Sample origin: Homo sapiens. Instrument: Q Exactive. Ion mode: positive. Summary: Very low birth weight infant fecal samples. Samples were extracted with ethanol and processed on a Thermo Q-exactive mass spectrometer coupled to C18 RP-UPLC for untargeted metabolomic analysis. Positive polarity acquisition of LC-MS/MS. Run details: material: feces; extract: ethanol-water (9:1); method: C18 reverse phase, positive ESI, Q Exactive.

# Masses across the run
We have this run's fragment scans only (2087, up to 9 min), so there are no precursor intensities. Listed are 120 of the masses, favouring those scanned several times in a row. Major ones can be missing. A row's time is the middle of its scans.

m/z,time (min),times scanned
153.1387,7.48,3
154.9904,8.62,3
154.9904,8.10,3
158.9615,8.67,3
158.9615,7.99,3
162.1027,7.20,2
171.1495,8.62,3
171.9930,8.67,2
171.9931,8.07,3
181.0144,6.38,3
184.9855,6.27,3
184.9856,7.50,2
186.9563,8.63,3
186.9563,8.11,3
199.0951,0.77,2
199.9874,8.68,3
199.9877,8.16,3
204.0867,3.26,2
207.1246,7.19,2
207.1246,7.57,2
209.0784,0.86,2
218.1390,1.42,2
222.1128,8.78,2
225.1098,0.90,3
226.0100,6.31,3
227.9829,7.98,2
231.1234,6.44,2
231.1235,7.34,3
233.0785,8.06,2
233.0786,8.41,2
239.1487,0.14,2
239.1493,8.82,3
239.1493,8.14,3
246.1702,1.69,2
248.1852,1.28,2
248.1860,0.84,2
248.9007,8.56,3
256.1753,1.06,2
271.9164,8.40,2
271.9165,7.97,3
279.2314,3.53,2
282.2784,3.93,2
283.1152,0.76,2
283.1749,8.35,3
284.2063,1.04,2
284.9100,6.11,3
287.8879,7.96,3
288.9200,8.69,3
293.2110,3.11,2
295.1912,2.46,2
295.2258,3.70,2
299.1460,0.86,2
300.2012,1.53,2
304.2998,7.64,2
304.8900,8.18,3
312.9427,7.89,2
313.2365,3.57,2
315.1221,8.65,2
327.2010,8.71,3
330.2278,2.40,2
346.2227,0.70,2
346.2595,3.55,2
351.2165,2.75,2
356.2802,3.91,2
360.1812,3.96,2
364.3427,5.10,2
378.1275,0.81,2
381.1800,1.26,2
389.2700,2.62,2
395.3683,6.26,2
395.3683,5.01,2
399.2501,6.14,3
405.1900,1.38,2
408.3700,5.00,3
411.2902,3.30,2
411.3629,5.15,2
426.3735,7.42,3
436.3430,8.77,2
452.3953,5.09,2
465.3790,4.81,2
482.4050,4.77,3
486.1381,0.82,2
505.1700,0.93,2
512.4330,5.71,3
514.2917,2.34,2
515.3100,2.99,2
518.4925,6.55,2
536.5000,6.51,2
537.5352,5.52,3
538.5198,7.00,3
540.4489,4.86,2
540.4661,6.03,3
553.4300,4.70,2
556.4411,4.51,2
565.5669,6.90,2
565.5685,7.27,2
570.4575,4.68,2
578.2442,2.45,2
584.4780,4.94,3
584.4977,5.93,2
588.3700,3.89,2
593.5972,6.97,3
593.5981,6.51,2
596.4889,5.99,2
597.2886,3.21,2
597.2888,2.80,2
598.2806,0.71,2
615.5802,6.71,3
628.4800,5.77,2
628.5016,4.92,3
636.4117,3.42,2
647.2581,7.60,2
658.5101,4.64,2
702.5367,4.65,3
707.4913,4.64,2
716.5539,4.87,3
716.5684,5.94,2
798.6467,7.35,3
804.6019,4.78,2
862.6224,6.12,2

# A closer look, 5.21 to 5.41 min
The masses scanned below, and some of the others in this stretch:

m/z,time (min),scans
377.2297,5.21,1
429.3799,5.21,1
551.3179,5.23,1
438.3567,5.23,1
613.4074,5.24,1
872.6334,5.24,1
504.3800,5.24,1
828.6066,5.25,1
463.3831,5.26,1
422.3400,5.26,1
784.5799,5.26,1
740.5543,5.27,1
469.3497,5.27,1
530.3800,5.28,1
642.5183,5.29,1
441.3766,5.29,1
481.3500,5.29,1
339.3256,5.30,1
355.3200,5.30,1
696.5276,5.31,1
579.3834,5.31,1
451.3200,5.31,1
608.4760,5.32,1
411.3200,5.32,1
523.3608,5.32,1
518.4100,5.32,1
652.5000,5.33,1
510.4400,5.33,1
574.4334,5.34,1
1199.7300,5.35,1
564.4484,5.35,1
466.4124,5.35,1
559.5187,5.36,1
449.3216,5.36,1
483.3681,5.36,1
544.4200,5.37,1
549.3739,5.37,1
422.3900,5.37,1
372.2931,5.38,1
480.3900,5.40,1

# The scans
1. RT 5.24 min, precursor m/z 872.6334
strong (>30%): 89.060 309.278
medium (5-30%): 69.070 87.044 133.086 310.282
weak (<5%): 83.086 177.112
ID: Ion C44H90NO15+, likely [M+NH4]+ of C44H86O15; structure open.
Possible structures for C44H86O15 [M+NH4]+ (probability):
CCCCCCCCC=CCCCCCCCC(=O)OCCOCCOCCOCCOCCOCCOCCOCCOCCOCCOCCOCCOCCO (in silico) (20%)
other (80%)
Peaks:
69.070 = C5H9+
83.086 = C6H11+
87.044 = C4H7O2+
89.060 = C4H9O2+
133.086 = C6H13O3+
177.112 = C8H17O4+
309.278 = C20H37O2+

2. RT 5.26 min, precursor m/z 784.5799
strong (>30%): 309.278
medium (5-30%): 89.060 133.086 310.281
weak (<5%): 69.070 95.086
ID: Ion C40H82NO13+, likely [M+NH4]+ of C40H78O13; structure open.
Possible structures for C40H78O13 [M+NH4]+ (probability):
CCCCCCCCC=CCCCCCCCC(=O)OCCOCCOCCOCCOCCOCCOCCOCCOCCOCCOCCO (in silico) (20%)
other (80%)
Peaks:
69.070 = C5H9+
89.060 = C4H9O2+
95.086 = C7H11+
133.086 = C6H13O3+
309.278 = C20H37O2+

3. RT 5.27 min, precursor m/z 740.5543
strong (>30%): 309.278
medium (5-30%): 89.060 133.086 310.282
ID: Ion C38H78NO12+, likely [M+NH4]+ of C38H74O12; structure open. Class: Fatty Acyls.
Possible structures for C38H74O12 [M+NH4]+ (probability):
CCCCCCCCC=CCCCCCCCC(=O)OCCOCCOCCOCCOCCOCCOCCOCCOCCOCCO (in silico) (22%)
other (78%)
Peaks:
89.060 = C4H9O2+
133.086 = C6H13O3+
309.278 = C20H37O2+

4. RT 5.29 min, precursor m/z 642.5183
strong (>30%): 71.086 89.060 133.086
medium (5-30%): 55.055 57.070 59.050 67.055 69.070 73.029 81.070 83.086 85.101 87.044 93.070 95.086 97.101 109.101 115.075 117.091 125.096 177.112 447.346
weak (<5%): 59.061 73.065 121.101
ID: Ion C33H72NO10+, likely [M+NH4]+ of C33H68O10; structure open. Class: Organooxygen compounds.
Peaks:
55.055 = C4H7+
57.070 = C4H9+
59.050 = C3H7O+
67.055 = C5H7+
69.070 = C5H9+
71.086 = C5H11+
73.029 = C3H5O2+
73.065 = C4H9O+
81.070 = C6H9+
83.086 = C6H11+
85.101 = C6H13+
87.044 = C4H7O2+
89.060 = C4H9O2+
93.070 = C7H9+
95.086 = C7H11+
97.101 = C7H13+
109.101 = C8H13+
115.075 = C6H11O2+
117.091 = C6H13O2+
125.096 = C8H13O+
133.086 = C6H13O3+
177.112 = C8H17O4+

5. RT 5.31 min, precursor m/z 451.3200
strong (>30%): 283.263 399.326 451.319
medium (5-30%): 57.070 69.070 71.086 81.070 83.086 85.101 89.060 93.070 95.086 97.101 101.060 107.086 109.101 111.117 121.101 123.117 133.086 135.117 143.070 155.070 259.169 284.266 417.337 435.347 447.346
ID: Low-mass fragments fit 135.117 C10H15+, 123.117 C9H15+, 111.117 C8H15+, 109.101 C8H13+, 107.086 C8H11+, 97.101 C7H13+, 95.086 C7H11+, 93.070 C7H9+, 89.060 C4H9O2+, 85.101 C6H13+, 83.086 C6H11+, 81.070 C6H9+, 71.086 C5H11+, 69.070 C5H9+, 57.070 C4H9+. Often a marker: 89.060 (polyethylene glycol unit); isomers are possible. Formula candidates: C30H43O3+, score 0.45.

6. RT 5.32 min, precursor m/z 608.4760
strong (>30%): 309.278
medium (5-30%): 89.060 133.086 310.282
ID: Ion C32H66NO9+, likely [M+NH4]+ of C32H62O9; structure open. Class: Fatty Acyls.
Possible structures for C32H62O9 [M+NH4]+ (probability):
CCCCCCCCC=CCCCCCCCC(=O)OCCOCCOCCOCCOCCOCCOCCO (in silico) (17%)
other (83%)
Peaks:
309.278 = C20H37O2+

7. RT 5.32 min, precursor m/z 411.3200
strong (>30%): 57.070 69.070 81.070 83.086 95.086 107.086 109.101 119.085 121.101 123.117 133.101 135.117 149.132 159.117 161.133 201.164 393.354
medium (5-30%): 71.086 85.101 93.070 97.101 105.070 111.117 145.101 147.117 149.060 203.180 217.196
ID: Low-mass fragments fit 161.133 C12H17+, 159.117 C12H15+, 149.132 C11H17+, 147.117 C11H15+, 145.101 C11H13+, 135.117 C10H15+, 133.101 C10H13+, 123.117 C9H15+, 119.085 C9H11+, 111.117 C8H15+, 109.101 C8H13+, 107.086 C8H11+, 105.070 C8H9+, 97.101 C7H13+, 95.086 C7H11+, 93.070 C7H9+, 85.101 C6H13+, 83.086 C6H11+, 81.070 C6H9+, 71.086 C5H11+, 69.070 C5H9+, 57.070 C4H9+. Formula candidates: C23H43N2O4+, score 0.21.

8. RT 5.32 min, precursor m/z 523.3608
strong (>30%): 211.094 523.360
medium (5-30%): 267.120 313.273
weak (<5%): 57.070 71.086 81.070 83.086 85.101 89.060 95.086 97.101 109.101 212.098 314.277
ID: Best ion formula, uncertain: C28H52NaO7+.
Peaks:
57.070 = C4H9+
71.086 = C5H11+
81.070 = C6H9+
83.086 = C6H11+
85.101 = C6H13+
95.086 = C7H11+
97.101 = C7H13+
109.101 = C8H13+
211.094 = C9H16NaO4+
267.120 = C12H20NaO5+
313.273 = C19H37O3+
523.360 = precursor

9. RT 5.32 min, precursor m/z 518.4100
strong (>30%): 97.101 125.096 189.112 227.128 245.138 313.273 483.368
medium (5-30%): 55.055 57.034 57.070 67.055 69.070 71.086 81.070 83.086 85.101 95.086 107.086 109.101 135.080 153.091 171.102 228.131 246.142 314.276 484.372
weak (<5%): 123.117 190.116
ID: Low-mass fragments fit 109.101 C8H13+, 107.086 C8H11+, 97.101 C7H13+, 95.086 C7H11+, 85.101 C6H13+, 83.086 C6H11+, 81.070 C6H9+, 71.086 C5H11+, 69.070 C5H9+, 67.055 C5H7+, 57.070 C4H9+, 57.034 C3H5O+, 55.055 C4H7+.

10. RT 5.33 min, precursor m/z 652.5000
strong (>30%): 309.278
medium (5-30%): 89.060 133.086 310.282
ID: Tentatively CCCCCCCCC=CCCCCCCCC(=O)OCCOCCOCCOCCOCCOCCOCCOCCO or a related isomer (C34H66O10, [M+NH4]+). Class: Fatty Acyls.
Peaks:
309.278 = C20H37O2+

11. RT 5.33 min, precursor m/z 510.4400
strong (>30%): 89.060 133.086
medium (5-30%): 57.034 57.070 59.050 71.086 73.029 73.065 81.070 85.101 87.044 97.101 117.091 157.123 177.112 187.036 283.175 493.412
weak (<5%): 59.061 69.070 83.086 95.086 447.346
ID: Tentatively CCCCCCCCCCCCCCCOCCOCCOCCOCCOCCOCCO or a related isomer (C27H56O7, [M+NH4]+). Class: Organooxygen compounds.
Peaks:
57.034 = C3H5O+
57.070 = C4H9+
59.050 = C3H7O+
69.070 = C5H9+
71.086 = C5H11+
73.029 = C3H5O2+
73.065 = C4H9O+
81.070 = C6H9+
83.086 = C6H11+
85.101 = C6H13+
87.044 = C4H7O2+
95.086 = C7H11+
97.101 = C7H13+
117.091 = C6H13O2+
157.123 = C9H17O2+
283.175 = C12H27O7+
493.412 = C27H57O7+ (loss of NH3)

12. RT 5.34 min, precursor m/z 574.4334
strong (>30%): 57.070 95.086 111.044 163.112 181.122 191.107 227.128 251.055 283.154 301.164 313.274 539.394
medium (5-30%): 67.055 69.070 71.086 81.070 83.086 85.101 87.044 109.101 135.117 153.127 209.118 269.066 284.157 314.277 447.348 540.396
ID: Best ion formula, uncertain: C31H60NO8+.
Peaks:
57.070 = C4H9+
67.055 = C5H7+
69.070 = C5H9+
71.086 = C5H11+
81.070 = C6H9+
83.086 = C6H11+
85.101 = C6H13+
87.044 = C4H7O2+
95.086 = C7H11+
109.101 = C8H13+
111.044 = C6H7O2+
135.117 = C10H15+
153.127 = C10H17O+
163.112 = C11H15O+
181.122 = C11H17O2+
191.107 = C12H15O2+
209.118 = C12H17O3+
227.128 = C12H19O4+
283.154 = C15H23O5+
301.164 = C15H25O6+
313.274 = C19H37O3+
447.348 = C28H47O4+
539.394 = C31H55O7+ (loss of H2O + NH3)

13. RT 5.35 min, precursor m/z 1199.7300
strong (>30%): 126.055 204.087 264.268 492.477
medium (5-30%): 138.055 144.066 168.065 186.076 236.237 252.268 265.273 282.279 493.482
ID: Ion C58H107N2O23+, likely [M+H]+ of C58H106N2O23; structure open.
Possible structures for C58H106N2O23 [M+H]+ (probability):
Gb4Cer d18:1/14:0, CCCCCCCCCCCCCC=CC(O)C(COC1OC(CO)C(OC2OC(CO)C(OC3OC(CO)C(O)C(OC4OC(CO)C(O)C(O)C4NC(C)=O)C3O)C(O)C2O)C(O)C1O)NC(=O)CCCCCCCCCCCCC (6%)
CCCCCCCCCCCC=CC(O)C(COC1OC(CO)C(OC2OC(CO)C(OC3OC(CO)C(O)C(OC4OC(CO)C(O)C(O)C4NC(C)=O)C3O)C(O)C2O)C(O)C1O)NC(=O)CCCCCCCCCCCCCCC (in silico) (4%)
other (90%)
Peaks:
126.055 = C6H8NO2+
138.055 = C7H8NO2+
144.066 = C6H10NO3+
168.065 = C8H10NO3+
186.076 = C8H12NO4+
204.087 = C8H14NO5+
236.237 = C16H30N+
252.268 = C17H34N+
264.268 = C18H34N+
282.279 = C18H36NO+
492.477 = C32H62NO2+

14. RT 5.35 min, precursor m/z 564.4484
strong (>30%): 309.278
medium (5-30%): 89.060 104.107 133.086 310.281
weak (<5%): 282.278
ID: Tentatively CCCCCCCCC=CCCCCCCCC(=O)OCCOCCOCCOCCOCCOCCO or a related isomer (C30H58O8, [M+NH4]+). Class: Fatty Acyls.
Peaks:
282.278 = C18H36NO+
309.278 = C20H37O2+

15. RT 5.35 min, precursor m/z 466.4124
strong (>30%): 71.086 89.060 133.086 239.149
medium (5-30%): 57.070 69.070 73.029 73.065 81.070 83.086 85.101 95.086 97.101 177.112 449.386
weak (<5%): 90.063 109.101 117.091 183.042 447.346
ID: Tentatively CCCCCCCCCCCCCCCOCCOCCOCCOCCOCCO or a related isomer (C25H52O6, [M+NH4]+). Class: Organooxygen compounds.
Peaks:
57.070 = C4H9+
69.070 = C5H9+
71.086 = C5H11+
73.029 = C3H5O2+
73.065 = C4H9O+
81.070 = C6H9+
83.086 = C6H11+
85.101 = C6H13+
95.086 = C7H11+
97.101 = C7H13+
109.101 = C8H13+
117.091 = C6H13O2+
239.149 = C10H23O6+
449.386 = C25H53O6+ (loss of NH3)

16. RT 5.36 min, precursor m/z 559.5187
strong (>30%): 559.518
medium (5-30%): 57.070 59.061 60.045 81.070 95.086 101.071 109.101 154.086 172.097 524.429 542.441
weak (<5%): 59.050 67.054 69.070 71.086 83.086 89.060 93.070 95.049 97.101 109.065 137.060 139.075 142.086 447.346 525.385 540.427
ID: Tentatively N-[2-(hexadecanoylamino)ethyl]hexadecanamide, CCCCCCCCCCCCCCCC(=O)NCCNC(=O)CCCCCCCCCCCCCCC or a related isomer (C34H68N2O2, [M+Na]+). Class: Fatty Acyls. This ion alone may not settle the call.
Peaks:
57.070 = C4H9+
59.050 = C3H7O+
59.061 = C2H7N2+
60.045 = C2H6NO+
67.054 = C5H7+
69.070 = C5H9+
71.086 = C5H11+
81.070 = C6H9+
83.086 = C6H11+
93.070 = C7H9+
95.049 = C6H7O+
95.086 = C7H11+
97.101 = C7H13+
101.071 = C4H9N2O+
109.065 = C7H9O+
109.101 = C8H13+
137.060 = C8H9O2+
139.075 = C8H11O2+
142.086 = C7H12NO2+
154.086 = C8H12NO2+
559.518 = precursor

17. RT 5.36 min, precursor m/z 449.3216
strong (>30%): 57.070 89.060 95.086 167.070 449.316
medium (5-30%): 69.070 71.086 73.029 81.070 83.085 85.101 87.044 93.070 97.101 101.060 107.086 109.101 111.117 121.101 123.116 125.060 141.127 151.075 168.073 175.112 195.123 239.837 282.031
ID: Low-mass fragments fit 125.060 C7H9O2+, 123.116 C9H15+, 111.117 C8H15+, 109.101 C8H13+, 107.086 C8H11+, 97.101 C7H13+, 95.086 C7H11+, 93.070 C7H9+, 89.060 C4H9O2+, 87.044 C4H7O2+, 85.101 C6H13+, 83.085 C6H11+, 81.070 C6H9+, 73.029 C3H5O2+, 71.086 C5H11+, 69.070 C5H9+, 57.070 C4H9+. Often a marker: 89.060 (polyethylene glycol unit); isomers are possible. Formula candidates: C22H45N2O7+, score 0.30.

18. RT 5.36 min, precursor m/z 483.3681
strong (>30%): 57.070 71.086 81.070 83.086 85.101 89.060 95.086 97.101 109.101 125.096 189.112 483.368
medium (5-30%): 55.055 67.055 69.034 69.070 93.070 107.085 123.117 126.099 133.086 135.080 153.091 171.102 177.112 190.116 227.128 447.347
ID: Best ion formula, uncertain: C28H51O6+. May be an in-source fragment.
Peaks:
55.055 = C4H7+
57.070 = C4H9+
67.055 = C5H7+
69.034 = C4H5O+
69.070 = C5H9+
71.086 = C5H11+
81.070 = C6H9+
83.086 = C6H11+
85.101 = C6H13+
93.070 = C7H9+
95.086 = C7H11+
97.101 = C7H13+
107.085 = C8H11+
109.101 = C8H13+
123.117 = C9H15+
125.096 = C8H13O+
135.080 = C9H11O+
153.091 = C9H13O2+
171.102 = C9H15O3+
189.112 = C9H17O4+
227.128 = C12H19O4+
447.347 = C28H47O4+ (loss of 2 H2O)
483.368 = precursor

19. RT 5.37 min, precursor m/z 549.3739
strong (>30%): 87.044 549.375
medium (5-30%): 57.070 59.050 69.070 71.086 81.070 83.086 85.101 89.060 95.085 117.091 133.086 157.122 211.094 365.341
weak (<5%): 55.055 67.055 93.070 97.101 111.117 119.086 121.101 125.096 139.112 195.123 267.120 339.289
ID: Best ion formula, uncertain: C30H54NaO7+.
Peaks:
55.055 = C4H7+
57.070 = C4H9+
59.050 = C3H7O+
67.055 = C5H7+
69.070 = C5H9+
71.086 = C5H11+
81.070 = C6H9+
83.086 = C6H11+
85.101 = C6H13+
87.044 = C4H7O2+
93.070 = C7H9+
95.085 = C7H11+
97.101 = C7H13+
111.117 = C8H15+
117.091 = C6H13O2+
119.086 = C9H11+
125.096 = C8H13O+
139.112 = C9H15O+
157.122 = C9H17O2+
195.123 = C8H19O5+
211.094 = C9H16NaO4+
267.120 = C12H20NaO5+
339.289 = C21H39O3+
549.375 = precursor

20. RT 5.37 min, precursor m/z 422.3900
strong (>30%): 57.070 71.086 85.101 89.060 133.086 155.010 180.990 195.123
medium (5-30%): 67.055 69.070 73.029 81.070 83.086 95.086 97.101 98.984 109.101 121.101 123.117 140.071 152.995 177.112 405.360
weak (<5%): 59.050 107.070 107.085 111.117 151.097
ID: Low-mass fragments fit 123.117 C9H15+, 109.101 C8H13+, 97.101 C7H13+, 95.086 C7H11+, 89.060 C4H9O2+, 85.101 C6H13+, 83.086 C6H11+, 81.070 C6H9+, 73.029 C3H5O2+, 71.086 C5H11+, 69.070 C5H9+, 67.055 C5H7+, 57.070 C4H9+. Often a marker: 89.060 (polyethylene glycol unit); isomers are possible.

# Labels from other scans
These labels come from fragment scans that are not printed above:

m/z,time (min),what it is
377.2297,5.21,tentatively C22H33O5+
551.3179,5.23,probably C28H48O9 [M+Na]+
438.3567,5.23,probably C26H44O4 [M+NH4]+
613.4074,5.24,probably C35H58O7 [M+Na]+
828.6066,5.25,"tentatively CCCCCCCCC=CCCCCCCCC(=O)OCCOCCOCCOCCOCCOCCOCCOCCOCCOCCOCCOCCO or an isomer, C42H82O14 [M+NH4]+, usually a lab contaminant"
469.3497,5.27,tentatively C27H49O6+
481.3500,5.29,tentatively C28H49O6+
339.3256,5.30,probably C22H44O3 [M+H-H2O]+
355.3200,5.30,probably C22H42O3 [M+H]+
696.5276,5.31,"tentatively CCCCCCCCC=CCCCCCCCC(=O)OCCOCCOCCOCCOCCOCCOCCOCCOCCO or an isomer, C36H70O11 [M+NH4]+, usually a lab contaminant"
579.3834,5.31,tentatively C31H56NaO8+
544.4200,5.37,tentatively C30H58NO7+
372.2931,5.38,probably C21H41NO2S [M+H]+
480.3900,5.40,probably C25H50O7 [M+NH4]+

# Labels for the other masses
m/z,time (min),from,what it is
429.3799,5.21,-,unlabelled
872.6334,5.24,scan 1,"probably C44H86O15 [M+NH4]+, in a PEG-type series, so probably a contaminant"
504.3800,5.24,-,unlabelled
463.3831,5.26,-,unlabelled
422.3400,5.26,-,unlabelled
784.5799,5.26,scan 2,"probably C40H78O13 [M+NH4]+, in a PEG-type series, so probably a contaminant"
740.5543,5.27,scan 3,"probably C38H74O12 [M+NH4]+, in a PEG-type series, so probably a contaminant"
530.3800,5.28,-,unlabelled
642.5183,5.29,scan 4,probably C33H68O10 [M+NH4]+
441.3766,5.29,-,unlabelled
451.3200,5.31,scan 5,unlabelled
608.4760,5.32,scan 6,"probably C32H62O9 [M+NH4]+, in a PEG-type series, so probably a contaminant"
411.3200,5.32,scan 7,unlabelled
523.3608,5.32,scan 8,tentatively C28H52NaO7+
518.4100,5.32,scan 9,unlabelled
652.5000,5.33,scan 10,"tentatively CCCCCCCCC=CCCCCCCCC(=O)OCCOCCOCCOCCOCCOCCOCCOCCO or an isomer, C34H66O10 [M+NH4]+, usually a lab contaminant"
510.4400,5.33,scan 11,"tentatively CCCCCCCCCCCCCCCOCCOCCOCCOCCOCCOCCO or an isomer, C27H56O7 [M+NH4]+, usually a lab contaminant"
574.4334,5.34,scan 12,tentatively C31H60NO8+
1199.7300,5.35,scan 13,probably C58H106N2O23 [M+H]+
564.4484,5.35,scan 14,"tentatively CCCCCCCCC=CCCCCCCCC(=O)OCCOCCOCCOCCOCCOCCO or an isomer, C30H58O8 [M+NH4]+, usually a lab contaminant"
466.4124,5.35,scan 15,"tentatively CCCCCCCCCCCCCCCOCCOCCOCCOCCOCCO or an isomer, C25H52O6 [M+NH4]+, usually a lab contaminant"
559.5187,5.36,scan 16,"tentatively N-[2-(hexadecanoylamino)ethyl]hexadecanamide or an isomer, C34H68N2O2 [M+Na]+, usually a lab contaminant"
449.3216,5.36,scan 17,unlabelled
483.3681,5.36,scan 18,tentatively C28H51O6+
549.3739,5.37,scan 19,tentatively C30H54NaO7+
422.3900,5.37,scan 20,unlabelled